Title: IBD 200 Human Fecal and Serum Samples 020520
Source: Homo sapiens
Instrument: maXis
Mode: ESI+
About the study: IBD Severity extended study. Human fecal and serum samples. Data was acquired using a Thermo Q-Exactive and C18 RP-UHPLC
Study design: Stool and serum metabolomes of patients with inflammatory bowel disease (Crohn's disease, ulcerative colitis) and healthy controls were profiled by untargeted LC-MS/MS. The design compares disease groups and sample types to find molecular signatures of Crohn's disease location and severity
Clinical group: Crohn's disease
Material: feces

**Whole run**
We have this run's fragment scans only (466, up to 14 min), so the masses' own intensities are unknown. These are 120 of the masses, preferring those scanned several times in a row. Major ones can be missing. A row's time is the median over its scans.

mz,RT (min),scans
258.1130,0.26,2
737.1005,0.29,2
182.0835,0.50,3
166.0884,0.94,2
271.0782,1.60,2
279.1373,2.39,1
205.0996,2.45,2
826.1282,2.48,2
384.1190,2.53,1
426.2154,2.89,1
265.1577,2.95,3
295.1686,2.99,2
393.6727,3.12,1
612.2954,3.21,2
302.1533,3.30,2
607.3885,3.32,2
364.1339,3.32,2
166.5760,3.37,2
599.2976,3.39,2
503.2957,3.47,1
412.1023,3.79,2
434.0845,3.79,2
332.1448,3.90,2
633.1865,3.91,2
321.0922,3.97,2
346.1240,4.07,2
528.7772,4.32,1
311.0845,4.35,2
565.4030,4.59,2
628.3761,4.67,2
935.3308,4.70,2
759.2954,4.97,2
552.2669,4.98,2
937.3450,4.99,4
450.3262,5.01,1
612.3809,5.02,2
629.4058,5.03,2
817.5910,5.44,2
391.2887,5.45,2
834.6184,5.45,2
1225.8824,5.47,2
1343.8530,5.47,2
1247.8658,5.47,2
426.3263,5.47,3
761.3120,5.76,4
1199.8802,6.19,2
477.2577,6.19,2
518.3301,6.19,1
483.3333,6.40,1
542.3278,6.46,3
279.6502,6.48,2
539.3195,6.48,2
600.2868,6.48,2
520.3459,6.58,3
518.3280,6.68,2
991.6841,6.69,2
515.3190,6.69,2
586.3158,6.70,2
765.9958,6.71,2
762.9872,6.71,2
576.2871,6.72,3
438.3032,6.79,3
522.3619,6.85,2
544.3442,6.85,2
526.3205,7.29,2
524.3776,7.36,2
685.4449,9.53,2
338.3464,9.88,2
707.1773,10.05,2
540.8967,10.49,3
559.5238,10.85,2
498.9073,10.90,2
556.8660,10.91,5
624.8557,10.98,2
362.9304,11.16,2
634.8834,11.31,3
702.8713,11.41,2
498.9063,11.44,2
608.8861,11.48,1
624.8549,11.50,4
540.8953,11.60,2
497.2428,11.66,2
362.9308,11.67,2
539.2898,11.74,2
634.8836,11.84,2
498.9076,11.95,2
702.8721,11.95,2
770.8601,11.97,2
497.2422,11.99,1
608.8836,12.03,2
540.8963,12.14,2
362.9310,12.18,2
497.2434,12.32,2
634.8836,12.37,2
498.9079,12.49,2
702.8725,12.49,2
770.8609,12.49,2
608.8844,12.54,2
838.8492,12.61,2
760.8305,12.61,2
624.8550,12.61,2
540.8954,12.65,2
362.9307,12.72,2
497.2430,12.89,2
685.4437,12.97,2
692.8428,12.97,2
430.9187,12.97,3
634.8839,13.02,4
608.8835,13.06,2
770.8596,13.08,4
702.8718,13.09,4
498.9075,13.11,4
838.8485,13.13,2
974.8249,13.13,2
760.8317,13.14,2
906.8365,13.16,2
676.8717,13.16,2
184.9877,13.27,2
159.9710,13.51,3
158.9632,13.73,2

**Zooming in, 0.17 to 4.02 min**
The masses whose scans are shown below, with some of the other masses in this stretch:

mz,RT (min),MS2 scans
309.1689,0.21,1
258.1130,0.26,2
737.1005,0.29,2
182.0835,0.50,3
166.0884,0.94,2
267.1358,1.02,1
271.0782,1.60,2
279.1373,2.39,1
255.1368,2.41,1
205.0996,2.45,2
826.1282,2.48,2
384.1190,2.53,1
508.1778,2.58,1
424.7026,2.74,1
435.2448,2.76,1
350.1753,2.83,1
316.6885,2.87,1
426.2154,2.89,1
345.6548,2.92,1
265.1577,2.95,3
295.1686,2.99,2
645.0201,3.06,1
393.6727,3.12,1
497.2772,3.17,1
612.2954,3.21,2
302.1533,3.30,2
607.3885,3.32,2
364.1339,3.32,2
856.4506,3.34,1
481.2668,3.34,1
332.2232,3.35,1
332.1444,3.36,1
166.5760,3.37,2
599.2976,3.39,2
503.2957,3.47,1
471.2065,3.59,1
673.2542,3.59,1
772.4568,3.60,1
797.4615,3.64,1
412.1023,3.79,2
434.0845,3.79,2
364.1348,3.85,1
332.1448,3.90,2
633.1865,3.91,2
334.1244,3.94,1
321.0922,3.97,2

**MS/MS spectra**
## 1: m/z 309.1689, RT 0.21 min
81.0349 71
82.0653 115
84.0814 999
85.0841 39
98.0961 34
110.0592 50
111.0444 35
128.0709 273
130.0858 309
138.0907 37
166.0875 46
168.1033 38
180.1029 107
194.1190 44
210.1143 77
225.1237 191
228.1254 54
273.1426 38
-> Tentatively fructosyl-lysine, NC(CCCCNCC(=O)C(O)C(O)C(O)CO)C(=O)O (C12H24N2O7, [M+H]+).
Fragment ions:
- 228.1254 C11H18NO4+
- 225.1237 C11H17N2O3+
- 210.1143 C11H16NO3+
- 194.1190 C11H16NO2+
- 180.1029 C10H14NO2+
- 166.0875 C9H12NO2+
- 130.0858 C6H12NO2+
- 128.0709 C6H10NO2+
- 110.0592 C6H8NO+
- 84.0814 C5H10N+
- 82.0653 C5H8N+
- 81.0349 C5H5O+
Ranked candidates for C12H24N2O7 [M+H]+:
- 67% fructosyl-lysine, NC(CCCCNCC(=O)C(O)C(O)C(O)CO)C(=O)O
- 33% none of these

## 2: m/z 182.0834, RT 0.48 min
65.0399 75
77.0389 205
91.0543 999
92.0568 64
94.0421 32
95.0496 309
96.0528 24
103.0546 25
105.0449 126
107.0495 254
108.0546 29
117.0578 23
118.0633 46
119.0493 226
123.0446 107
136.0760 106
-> Tentatively Tyrosine, NC(Cc1ccc(O)cc1)C(=O)O (C9H11NO3, [M+H]+).
Fragment ions:
- 136.0760 C8H10NO+
- 123.0446 C7H7O2+
- 119.0493 C8H7O+
- 118.0633 C8H8N+
- 107.0495 C7H7O+
- 95.0496 C6H7O+
- 91.0543 C7H7+
- 77.0389 C6H5+
- 65.0399 C5H5+
Ranked candidates for C9H11NO3 [M+H]+:
- 63% Tyrosine, NC(Cc1ccc(O)cc1)C(=O)O
- 37% none of these

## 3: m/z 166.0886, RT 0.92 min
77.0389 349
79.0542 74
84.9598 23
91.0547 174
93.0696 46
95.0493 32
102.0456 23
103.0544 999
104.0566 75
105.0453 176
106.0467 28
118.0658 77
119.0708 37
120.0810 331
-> Tentatively Phenylalanine, NC(Cc1ccccc1)C(=O)O (C9H11NO2, [M+H]+).
Fragment ions:
- 120.0810 C8H10N+
- 118.0658 C8H8N+
- 103.0544 C8H7+
- 93.0696 C7H9+
- 91.0547 C7H7+
- 79.0542 C6H7+
- 77.0389 C6H5+
Ranked candidates for C9H11NO2 [M+H]+:
- 67% Phenylalanine, NC(Cc1ccccc1)C(=O)O
- 33% none of these

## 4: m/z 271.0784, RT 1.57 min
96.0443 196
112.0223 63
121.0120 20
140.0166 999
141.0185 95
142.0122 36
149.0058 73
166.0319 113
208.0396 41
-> Likely 3-(Cystein-S-yl)paracetamol, CC(=O)Nc1ccc(O)c(SCC(N)C(=O)O)c1 (C11H14N2O4S, [M+H]+). Class: Carboxylic acids and derivatives.
Fragment ions:
- 166.0319 C8H8NOS+
- 149.0058 C8H5OS+
- 140.0166 C6H6NOS+
- 112.0223 C5H6NS+
- 96.0443 C5H6NO+
Ranked candidates for C11H14N2O4S [M+H]+:
- 74% 3-(Cystein-S-yl)paracetamol, CC(=O)Nc1ccc(O)c(SCC(N)C(=O)O)c1
- 26% none of these

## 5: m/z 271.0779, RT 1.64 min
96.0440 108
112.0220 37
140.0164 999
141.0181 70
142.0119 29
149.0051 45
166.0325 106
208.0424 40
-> Likely 3-(Cystein-S-yl)paracetamol, CC(=O)Nc1ccc(O)c(SCC(N)C(=O)O)c1 (C11H14N2O4S, [M+H]+).
Fragment ions:
- 208.0424 C10H10NO2S+
- 166.0325 C8H8NOS+
- 149.0051 C8H5OS+
- 140.0164 C6H6NOS+
- 96.0440 C5H6NO+
Ranked candidates for C11H14N2O4S [M+H]+:
- 75% 3-(Cystein-S-yl)paracetamol, CC(=O)Nc1ccc(O)c(SCC(N)C(=O)O)c1
- 25% none of these

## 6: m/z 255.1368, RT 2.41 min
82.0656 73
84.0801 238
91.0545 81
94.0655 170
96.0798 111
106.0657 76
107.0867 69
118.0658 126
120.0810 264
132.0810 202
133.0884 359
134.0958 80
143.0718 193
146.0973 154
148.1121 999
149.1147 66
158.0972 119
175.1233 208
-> Best ion formula, uncertain: C12H19N2O4+. This scan alone may not settle the call.
Fragment ions:
- 175.1233 C11H15N2+
- 158.0972 C11H12N+
- 148.1121 C10H14N+
- 146.0973 C10H12N+
- 143.0718 C7H11O3+
- 134.0958 C9H12N+
- 132.0810 C9H10N+
- 120.0810 C8H10N+
- 118.0658 C8H8N+
- 107.0867 C8H11+
- 106.0657 C7H8N+
- 96.0798 C6H10N+
- 94.0655 C6H8N+
- 91.0545 C7H7+
- 84.0801 C5H10N+
- 82.0656 C5H8N+
Ranked candidates for C12H18N2O4 [M+H]+:
- 28% pyrraline, NC(CCCCn1c(C=O)ccc1CO)C(=O)O
- 72% none of these

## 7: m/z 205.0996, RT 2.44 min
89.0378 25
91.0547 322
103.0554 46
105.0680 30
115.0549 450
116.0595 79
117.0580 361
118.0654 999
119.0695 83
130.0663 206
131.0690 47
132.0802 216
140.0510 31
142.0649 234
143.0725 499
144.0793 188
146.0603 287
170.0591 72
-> Tentatively Tryptophan, NC(Cc1c[nH]c2ccccc12)C(=O)O (C11H12N2O2, [M+H]+).
Fragment ions:
- 170.0591 C11H8NO+
- 146.0603 C9H8NO+
- 144.0793 C10H10N+
- 142.0649 C10H8N+
- 132.0802 C9H10N+
- 130.0663 C9H8N+
- 118.0654 C8H8N+
- 115.0549 C9H7+
- 103.0554 C8H7+
- 91.0547 C7H7+
Ranked candidates for C11H12N2O2 [M+H]+:
- 51% Tryptophan, NC(Cc1c[nH]c2ccccc12)C(=O)O
- 49% none of these

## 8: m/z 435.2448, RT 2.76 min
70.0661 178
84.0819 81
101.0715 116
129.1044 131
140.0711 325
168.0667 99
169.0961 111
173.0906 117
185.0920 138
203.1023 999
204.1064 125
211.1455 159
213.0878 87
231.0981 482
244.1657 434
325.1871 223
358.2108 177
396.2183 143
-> Likely magnesium adduct ion: MgC15H38N3O8Na+.

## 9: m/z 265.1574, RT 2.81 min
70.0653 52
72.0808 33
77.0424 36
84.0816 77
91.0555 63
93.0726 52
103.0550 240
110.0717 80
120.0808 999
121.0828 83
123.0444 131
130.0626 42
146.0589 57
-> Best ion formula, uncertain: C14H21N2O3+. This scan alone may not settle the call.
Fragment ions:
- 146.0589 C9H8NO+
- 123.0444 C7H7O2+
- 120.0808 C8H10N+
- 103.0550 C8H7+
- 91.0555 C7H7+
- 84.0816 C5H10N+
- 70.0653 C4H8N+

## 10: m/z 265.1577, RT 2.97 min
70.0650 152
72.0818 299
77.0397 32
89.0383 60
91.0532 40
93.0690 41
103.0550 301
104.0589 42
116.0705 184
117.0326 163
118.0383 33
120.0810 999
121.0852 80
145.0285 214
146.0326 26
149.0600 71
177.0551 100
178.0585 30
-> Best ion formula, uncertain: C14H21N2O3+. This scan alone may not settle the call.
Fragment ions:
- 177.0551 C10H9O3+
- 149.0600 C9H9O2+
- 145.0285 C9H5O2+
- 120.0810 C8H10N+
- 117.0326 C8H5O+
- 116.0705 C5H10NO2+
- 103.0550 C8H7+
- 93.0690 C7H9+
- 89.0383 C7H5+
- 72.0818 C4H10N+
- 70.0650 C4H8N+

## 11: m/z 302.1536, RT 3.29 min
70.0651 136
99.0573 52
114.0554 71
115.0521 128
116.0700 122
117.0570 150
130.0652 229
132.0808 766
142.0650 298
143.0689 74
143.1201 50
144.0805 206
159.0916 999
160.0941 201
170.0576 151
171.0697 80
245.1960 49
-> Likely trp-pro, NC(Cc1c[nH]c2ccccc12)C(=O)N1CCCC1C(=O)O or a close isomer (C16H19N3O3, [M+H]+).
Fragment ions:
- 170.0576 C6H8N3O3+
- 159.0916 C10H11N2+
- 144.0805 C10H10N+
- 142.0650 C10H8N+
- 132.0808 C9H10N+
- 130.0652 C9H8N+
- 116.0700 C5H10NO2+
- 114.0554 C5H8NO2+
- 70.0651 C4H8N+

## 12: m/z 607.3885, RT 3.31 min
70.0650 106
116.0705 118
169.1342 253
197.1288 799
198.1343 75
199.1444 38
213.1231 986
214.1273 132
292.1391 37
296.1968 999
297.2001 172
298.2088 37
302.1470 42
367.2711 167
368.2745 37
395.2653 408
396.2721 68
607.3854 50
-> Tentatively CC(C)C(NC(=O)C1CCCN1)C(=O)NC(C(=O)NC(C(=O)N1CCCC1C(=O)N1CCCC1C(=O)O)C(C)C)C(C)C or a related isomer (C30H50N6O7, [M+H]+).
Fragment ions:
- 607.3854 precursor
- 296.1968 C15H26N3O3+
- 213.1231 C10H17N2O3+
- 197.1288 C10H17N2O2+
- 169.1342 C9H17N2O+
- 116.0705 C5H10NO2+
- 70.0650 C4H8N+

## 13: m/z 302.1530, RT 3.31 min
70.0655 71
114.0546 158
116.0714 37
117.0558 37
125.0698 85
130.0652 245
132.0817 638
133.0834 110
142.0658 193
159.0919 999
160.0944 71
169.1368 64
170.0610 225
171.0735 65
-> Likely trp-pro, NC(Cc1c[nH]c2ccccc12)C(=O)N1CCCC1C(=O)O or a close isomer (C16H19N3O3, [M+H]+). Class: Carboxylic acids and derivatives.
Fragment ions:
- 170.0610 C11H8NO+
- 159.0919 C10H11N2+
- 142.0658 C10H8N+
- 132.0817 C9H10N+
- 130.0652 C9H8N+
- 125.0698 C6H9N2O+
- 114.0546 C5H8NO2+
- 70.0655 C4H8N+

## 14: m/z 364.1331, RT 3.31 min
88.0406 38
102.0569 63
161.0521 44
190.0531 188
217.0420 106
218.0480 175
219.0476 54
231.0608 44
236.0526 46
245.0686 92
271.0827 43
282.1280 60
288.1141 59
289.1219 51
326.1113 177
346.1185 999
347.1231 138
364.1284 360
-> Best ion formula, uncertain: C20H18N3O4+.
Fragment ions:
- 364.1284 precursor
- 346.1185 C20H16N3O3+
- 326.1113 C17H16N3O4+
- 288.1141 C18H14N3O+

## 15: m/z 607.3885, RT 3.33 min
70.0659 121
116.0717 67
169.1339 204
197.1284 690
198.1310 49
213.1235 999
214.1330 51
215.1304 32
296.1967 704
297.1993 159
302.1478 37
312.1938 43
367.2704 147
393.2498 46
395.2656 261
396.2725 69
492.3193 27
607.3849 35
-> Tentatively CC(C)C(NC(=O)C1CCCN1)C(=O)NC(C(=O)NC(C(=O)N1CCCC1C(=O)N1CCCC1C(=O)O)C(C)C)C(C)C or a related isomer (C30H50N6O7, [M+H]+). Class: Polypeptides.
Fragment ions:
- 607.3849 precursor
- 296.1967 C15H26N3O3+
- 214.1330 C13H16N3+
- 213.1235 C10H17N2O3+
- 197.1284 C10H17N2O2+
- 169.1339 C9H17N2O+
- 116.0717 C5H10NO2+
- 70.0659 C4H8N+

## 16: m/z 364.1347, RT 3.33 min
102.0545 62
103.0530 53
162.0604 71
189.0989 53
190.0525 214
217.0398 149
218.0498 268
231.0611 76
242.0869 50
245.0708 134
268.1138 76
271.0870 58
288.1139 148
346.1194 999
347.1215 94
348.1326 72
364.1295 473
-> Best ion formula, uncertain: C20H18N3O4+.
Fragment ions:
- 364.1295 precursor
- 346.1194 C20H16N3O3+
- 288.1139 C18H14N3O+
- 271.0870 C18H11N2O+
- 245.0708 C16H9N2O+
- 103.0530 C8H7+
- 102.0545 C4H8NO2+

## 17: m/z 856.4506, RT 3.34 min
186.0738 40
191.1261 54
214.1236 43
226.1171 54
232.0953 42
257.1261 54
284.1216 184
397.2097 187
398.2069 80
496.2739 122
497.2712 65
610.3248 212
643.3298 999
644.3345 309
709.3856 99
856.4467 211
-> Best ion formula, uncertain: C37H62N9O14+. This scan alone may not settle the call.

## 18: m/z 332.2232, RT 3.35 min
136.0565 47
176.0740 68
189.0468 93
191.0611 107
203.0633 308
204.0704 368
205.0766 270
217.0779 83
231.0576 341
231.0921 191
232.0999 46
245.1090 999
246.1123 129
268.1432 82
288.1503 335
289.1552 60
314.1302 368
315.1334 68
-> Reads as metal adduct ion.

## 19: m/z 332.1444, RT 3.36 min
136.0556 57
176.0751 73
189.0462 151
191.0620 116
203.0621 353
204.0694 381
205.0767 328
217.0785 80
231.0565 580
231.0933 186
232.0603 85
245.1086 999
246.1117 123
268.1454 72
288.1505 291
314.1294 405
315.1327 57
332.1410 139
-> Likely formula C17H18FN3O3 ([M+H]+, ion C17H19FN3O3+).
Fragment ions:
- 332.1410 precursor
- 314.1294 C17H17FN3O2+
- 288.1505 C16H19FN3O+
- 231.0565 C12H8FN2O2+
- 217.0785 C12H10FN2O+
- 191.0620 C10H8FN2O+
- 189.0462 C10H6FN2O+
- 136.0556 C8H7FN+

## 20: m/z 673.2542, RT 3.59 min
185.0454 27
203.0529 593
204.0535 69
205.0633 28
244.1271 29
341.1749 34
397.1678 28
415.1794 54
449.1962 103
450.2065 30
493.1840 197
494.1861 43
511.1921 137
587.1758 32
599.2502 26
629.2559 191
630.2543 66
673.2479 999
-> Tentatively CC1(C)OC2CC(=O)OCC23C1CC(=O)C1(C)C3CCC(C)(C(OC2OC(CO)C(O)C(O)C2O)c2ccoc2)C12OC2C(=O)O or a related isomer (C32H42O14, [M+Na]+).
Fragment ions:
- 673.2479 precursor
- 629.2559 C31H42NaO12+
- 511.1921 C26H32NaO9+
- 493.1840 C26H30NaO8+
- 185.0454 C8H9O5+

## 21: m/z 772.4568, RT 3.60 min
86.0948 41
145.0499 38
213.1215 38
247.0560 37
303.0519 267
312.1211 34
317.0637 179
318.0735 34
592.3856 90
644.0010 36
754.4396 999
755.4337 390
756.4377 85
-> Likely formula C39H65NO14 ([M+H]+, ion C39H66NO14+).
Fragment ions:
- 754.4396 C39H64NO13+
- 592.3856 C33H54NO8+
- 317.0637 C16H13O7+
- 86.0948 C5H12N+

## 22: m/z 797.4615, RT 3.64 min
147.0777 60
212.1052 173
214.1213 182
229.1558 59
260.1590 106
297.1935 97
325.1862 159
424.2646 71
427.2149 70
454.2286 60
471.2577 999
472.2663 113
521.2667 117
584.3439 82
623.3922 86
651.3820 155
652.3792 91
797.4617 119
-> Best ion formula, uncertain: C35H61N10O11+.
Fragment ions:
- 214.1213 C14H16NO+
- 147.0777 C5H11N2O3+

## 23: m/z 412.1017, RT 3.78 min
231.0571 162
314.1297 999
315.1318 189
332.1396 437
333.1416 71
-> Tentatively sulfociprofloxacin, O=C(O)c1cn(C2CC2)c2cc(N3CCN(S(=O)(=O)O)CC3)c(F)cc2c1=O (C17H18FN3O6S, [M+H]+). This scan alone may not settle the call.
Fragment ions:
- 332.1396 C17H19FN3O3+
- 314.1297 C17H17FN3O2+
Ranked candidates for C17H18FN3O6S [M+H]+:
- 54% sulfociprofloxacin, O=C(O)c1cn(C2CC2)c2cc(N3CCN(S(=O)(=O)O)CC3)c(F)cc2c1=O
- 46% none of these

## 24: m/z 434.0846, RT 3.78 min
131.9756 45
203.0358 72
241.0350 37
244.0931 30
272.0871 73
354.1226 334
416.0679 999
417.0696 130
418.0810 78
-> Elutes with scan 23, and together they fit one molecule, C17H18FN3O6S, as [M+H]+ there and [M+Na]+ here. So this ion is probably C17H18FN3NaO6S+.
Fragment ions:
- 416.0679 C17H16FN3NaO5S+
- 354.1226 C17H18FN3NaO3+
- 131.9756 C3H2NO3S+

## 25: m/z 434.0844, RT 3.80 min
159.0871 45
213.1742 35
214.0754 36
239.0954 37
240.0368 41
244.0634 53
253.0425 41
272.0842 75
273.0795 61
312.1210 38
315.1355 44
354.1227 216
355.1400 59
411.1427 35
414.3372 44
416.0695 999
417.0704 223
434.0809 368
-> Comes out with scan 23, and the two masses fit one molecule, C17H18FN3O6S, as [M+H]+ there and [M+Na]+ here. That would make the ion C17H18FN3NaO6S+.
Fragment ions:
- 434.0809 precursor
- 416.0695 C17H16FN3NaO5S+
- 354.1227 C17H18FN3NaO3+

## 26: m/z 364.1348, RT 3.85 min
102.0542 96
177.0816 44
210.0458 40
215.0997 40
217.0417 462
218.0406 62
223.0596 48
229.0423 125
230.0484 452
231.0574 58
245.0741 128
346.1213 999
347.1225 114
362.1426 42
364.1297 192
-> Best ion formula, uncertain: C17H19FN3O5+.
Fragment ions:
- 364.1297 precursor
- 346.1213 C17H17FN3O4+
- 245.0741 C13H10FN2O2+
- 229.0423 C12H6FN2O2+
- 223.0596 C11H11O5+
- 215.0997 C13H12FN2+
- 177.0816 C10H10FN2+
- 102.0542 C4H8NO2+

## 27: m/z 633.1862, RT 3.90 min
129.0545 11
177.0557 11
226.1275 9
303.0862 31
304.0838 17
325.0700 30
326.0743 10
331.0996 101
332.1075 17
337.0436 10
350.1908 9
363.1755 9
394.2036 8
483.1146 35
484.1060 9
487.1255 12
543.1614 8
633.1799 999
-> Likely Neohesperidin, COc1ccc(C2CC(=O)c3c(O)cc(OC4OC(CO)C(O)C(O)C4OC4OC(C)C(O)C(O)C4O)cc3O2)cc1O or a close isomer (C28H34O15, [M+Na]+). This scan alone may not settle the call.
Fragment ions:
- 633.1799 precursor
- 177.0557 C10H9O3+
- 129.0545 C6H9O3+
Ranked candidates for C28H34O15 [M+Na]+:
- 9% Neohesperidin, COc1ccc(C2CC(=O)c3c(O)cc(OC4OC(CO)C(O)C(O)C4OC4OC(C)C(O)C(O)C4O)cc3O2)cc1O
- 6% Hesperidin, COc1ccc(C2CC(=O)c3c(O)cc(OC4OC(COC5OC(C)C(O)C(O)C5O)C(O)C(O)C4O)cc3O2)cc1O
- 5% COc1cc(C2CC(=O)c3c(O)cc(OC4OC(CO)C(O)C(O)C4OC4OC(C)C(O)C(O)C4O)cc3O2)ccc1O
- 5% COc1ccc(C=CC(=O)c2c(O)cc(OC3OC(CO)C(O)C(O)C3OC3OC(C)C(O)C(O)C3O)cc2O)cc1O
- 3% Clematin, COc1cc(C2CC(=O)c3c(O)cc(OC4OC(COC5OC(C)C(O)C(O)C5O)C(O)C(O)C4O)cc3O2)ccc1O
- 72% none of these

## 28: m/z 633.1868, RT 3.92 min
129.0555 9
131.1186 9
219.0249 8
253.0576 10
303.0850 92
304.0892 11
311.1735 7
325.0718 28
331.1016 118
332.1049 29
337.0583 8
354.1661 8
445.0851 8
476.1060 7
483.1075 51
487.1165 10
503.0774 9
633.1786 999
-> Likely Neohesperidin, COc1ccc(C2CC(=O)c3c(O)cc(OC4OC(CO)C(O)C(O)C4OC4OC(C)C(O)C(O)C4O)cc3O2)cc1O or a close isomer (C28H34O15, [M+Na]+).
Fragment ions:
- 633.1786 precursor
- 503.0774 C21H20NaO13+
- 487.1165 C22H24NaO11+
- 253.0576 C8H13O9+
- 129.0555 C6H9O3+
Ranked candidates for C28H34O15 [M+Na]+:
- 9% Neohesperidin, COc1ccc(C2CC(=O)c3c(O)cc(OC4OC(CO)C(O)C(O)C4OC4OC(C)C(O)C(O)C4O)cc3O2)cc1O
- 6% Hesperidin, COc1ccc(C2CC(=O)c3c(O)cc(OC4OC(COC5OC(C)C(O)C(O)C5O)C(O)C(O)C4O)cc3O2)cc1O
- 6% COc1cc(C2CC(=O)c3c(O)cc(OC4OC(CO)C(O)C(O)C4OC4OC(C)C(O)C(O)C4O)cc3O2)ccc1O
- 6% COc1ccc(C=CC(=O)c2c(O)cc(OC3OC(CO)C(O)C(O)C3OC3OC(C)C(O)C(O)C3O)cc2O)cc1O
- 4% Clematin, COc1cc(C2CC(=O)c3c(O)cc(OC4OC(COC5OC(C)C(O)C(O)C5O)C(O)C(O)C4O)cc3O2)ccc1O
- 69% none of these

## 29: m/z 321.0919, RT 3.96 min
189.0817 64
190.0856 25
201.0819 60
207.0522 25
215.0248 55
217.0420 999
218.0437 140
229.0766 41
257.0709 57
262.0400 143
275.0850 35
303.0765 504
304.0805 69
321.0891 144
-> Reads as metal adduct ion.

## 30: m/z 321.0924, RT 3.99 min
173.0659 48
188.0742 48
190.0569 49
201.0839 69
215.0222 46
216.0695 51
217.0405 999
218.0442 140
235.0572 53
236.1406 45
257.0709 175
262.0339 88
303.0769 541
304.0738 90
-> Reads as metal adduct ion.

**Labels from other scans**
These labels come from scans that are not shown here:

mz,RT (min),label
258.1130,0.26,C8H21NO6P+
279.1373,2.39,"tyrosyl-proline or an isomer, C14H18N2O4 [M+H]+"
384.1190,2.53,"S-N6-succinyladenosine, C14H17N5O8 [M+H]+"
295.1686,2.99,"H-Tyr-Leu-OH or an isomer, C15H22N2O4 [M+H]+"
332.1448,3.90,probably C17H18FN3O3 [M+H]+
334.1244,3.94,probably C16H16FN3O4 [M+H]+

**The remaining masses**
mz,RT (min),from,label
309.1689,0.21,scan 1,"tentatively fructosyl-lysine, C12H24N2O7 [M+H]+"
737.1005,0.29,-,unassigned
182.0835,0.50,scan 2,"tentatively Tyrosine, C9H11NO3 [M+H]+"
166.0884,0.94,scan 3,"tentatively Phenylalanine, C9H11NO2 [M+H]+"
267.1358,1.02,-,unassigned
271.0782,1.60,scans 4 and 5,"likely 3-(Cystein-S-yl)paracetamol, C11H14N2O4S [M+H]+"
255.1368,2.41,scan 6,tentatively C12H19N2O4+
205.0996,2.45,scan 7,"tentatively Tryptophan, C11H12N2O2 [M+H]+"
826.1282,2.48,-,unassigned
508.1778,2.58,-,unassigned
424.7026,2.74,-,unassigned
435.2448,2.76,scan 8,probably a magnesium adduct ion
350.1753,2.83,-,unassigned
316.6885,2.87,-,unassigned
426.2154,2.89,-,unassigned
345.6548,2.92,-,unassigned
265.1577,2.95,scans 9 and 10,tentatively C14H21N2O3+
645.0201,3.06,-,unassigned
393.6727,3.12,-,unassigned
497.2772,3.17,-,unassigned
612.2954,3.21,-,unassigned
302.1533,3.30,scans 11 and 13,"likely trp-pro or an isomer, C16H19N3O3 [M+H]+"
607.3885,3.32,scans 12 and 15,"tentatively CC(C)C(NC(=O)C1CCCN1)C(=O)NC(C(=O)NC(C(=O)N1CCCC1C(=O)N1CCCC1C(=O)O)C(C)C)C(C)C or an isomer, C30H50N6O7 [M+H]+"
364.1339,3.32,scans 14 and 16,tentatively C20H18N3O4+
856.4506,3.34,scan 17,tentatively C37H62N9O14+
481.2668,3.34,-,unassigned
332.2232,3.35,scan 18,probably a metal adduct ion
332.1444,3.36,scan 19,probably C17H18FN3O3 [M+H]+
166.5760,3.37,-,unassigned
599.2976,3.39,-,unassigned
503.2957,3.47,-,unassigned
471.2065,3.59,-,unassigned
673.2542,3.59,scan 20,"tentatively CC1(C)OC2CC(=O)OCC23C1CC(=O)C1(C)C3CCC(C)(C(OC2OC(CO)C(O)C(O)C2O)c2ccoc2)C12OC2C(=O)O or an isomer, C32H42O14 [M+Na]+"
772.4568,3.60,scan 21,probably C39H65NO14 [M+H]+
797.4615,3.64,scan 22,tentatively C35H61N10O11+
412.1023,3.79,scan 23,"tentatively sulfociprofloxacin, C17H18FN3O6S [M+H]+"
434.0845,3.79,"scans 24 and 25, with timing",probably [M+Na]+ of the molecule that gives 412.1023 (tentatively sulfociprofloxacin)
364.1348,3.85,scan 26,tentatively C17H19FN3O5+
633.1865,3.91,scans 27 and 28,"likely Neohesperidin or an isomer, C28H34O15 [M+Na]+"
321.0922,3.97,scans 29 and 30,probably a metal adduct ion

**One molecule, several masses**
- At 3.79 min, 2 masses probably come from one molecule, tentatively sulfociprofloxacin (C17H18FN3O6S): 412.1023 [M+H]+ and 434.0845 [M+Na]+.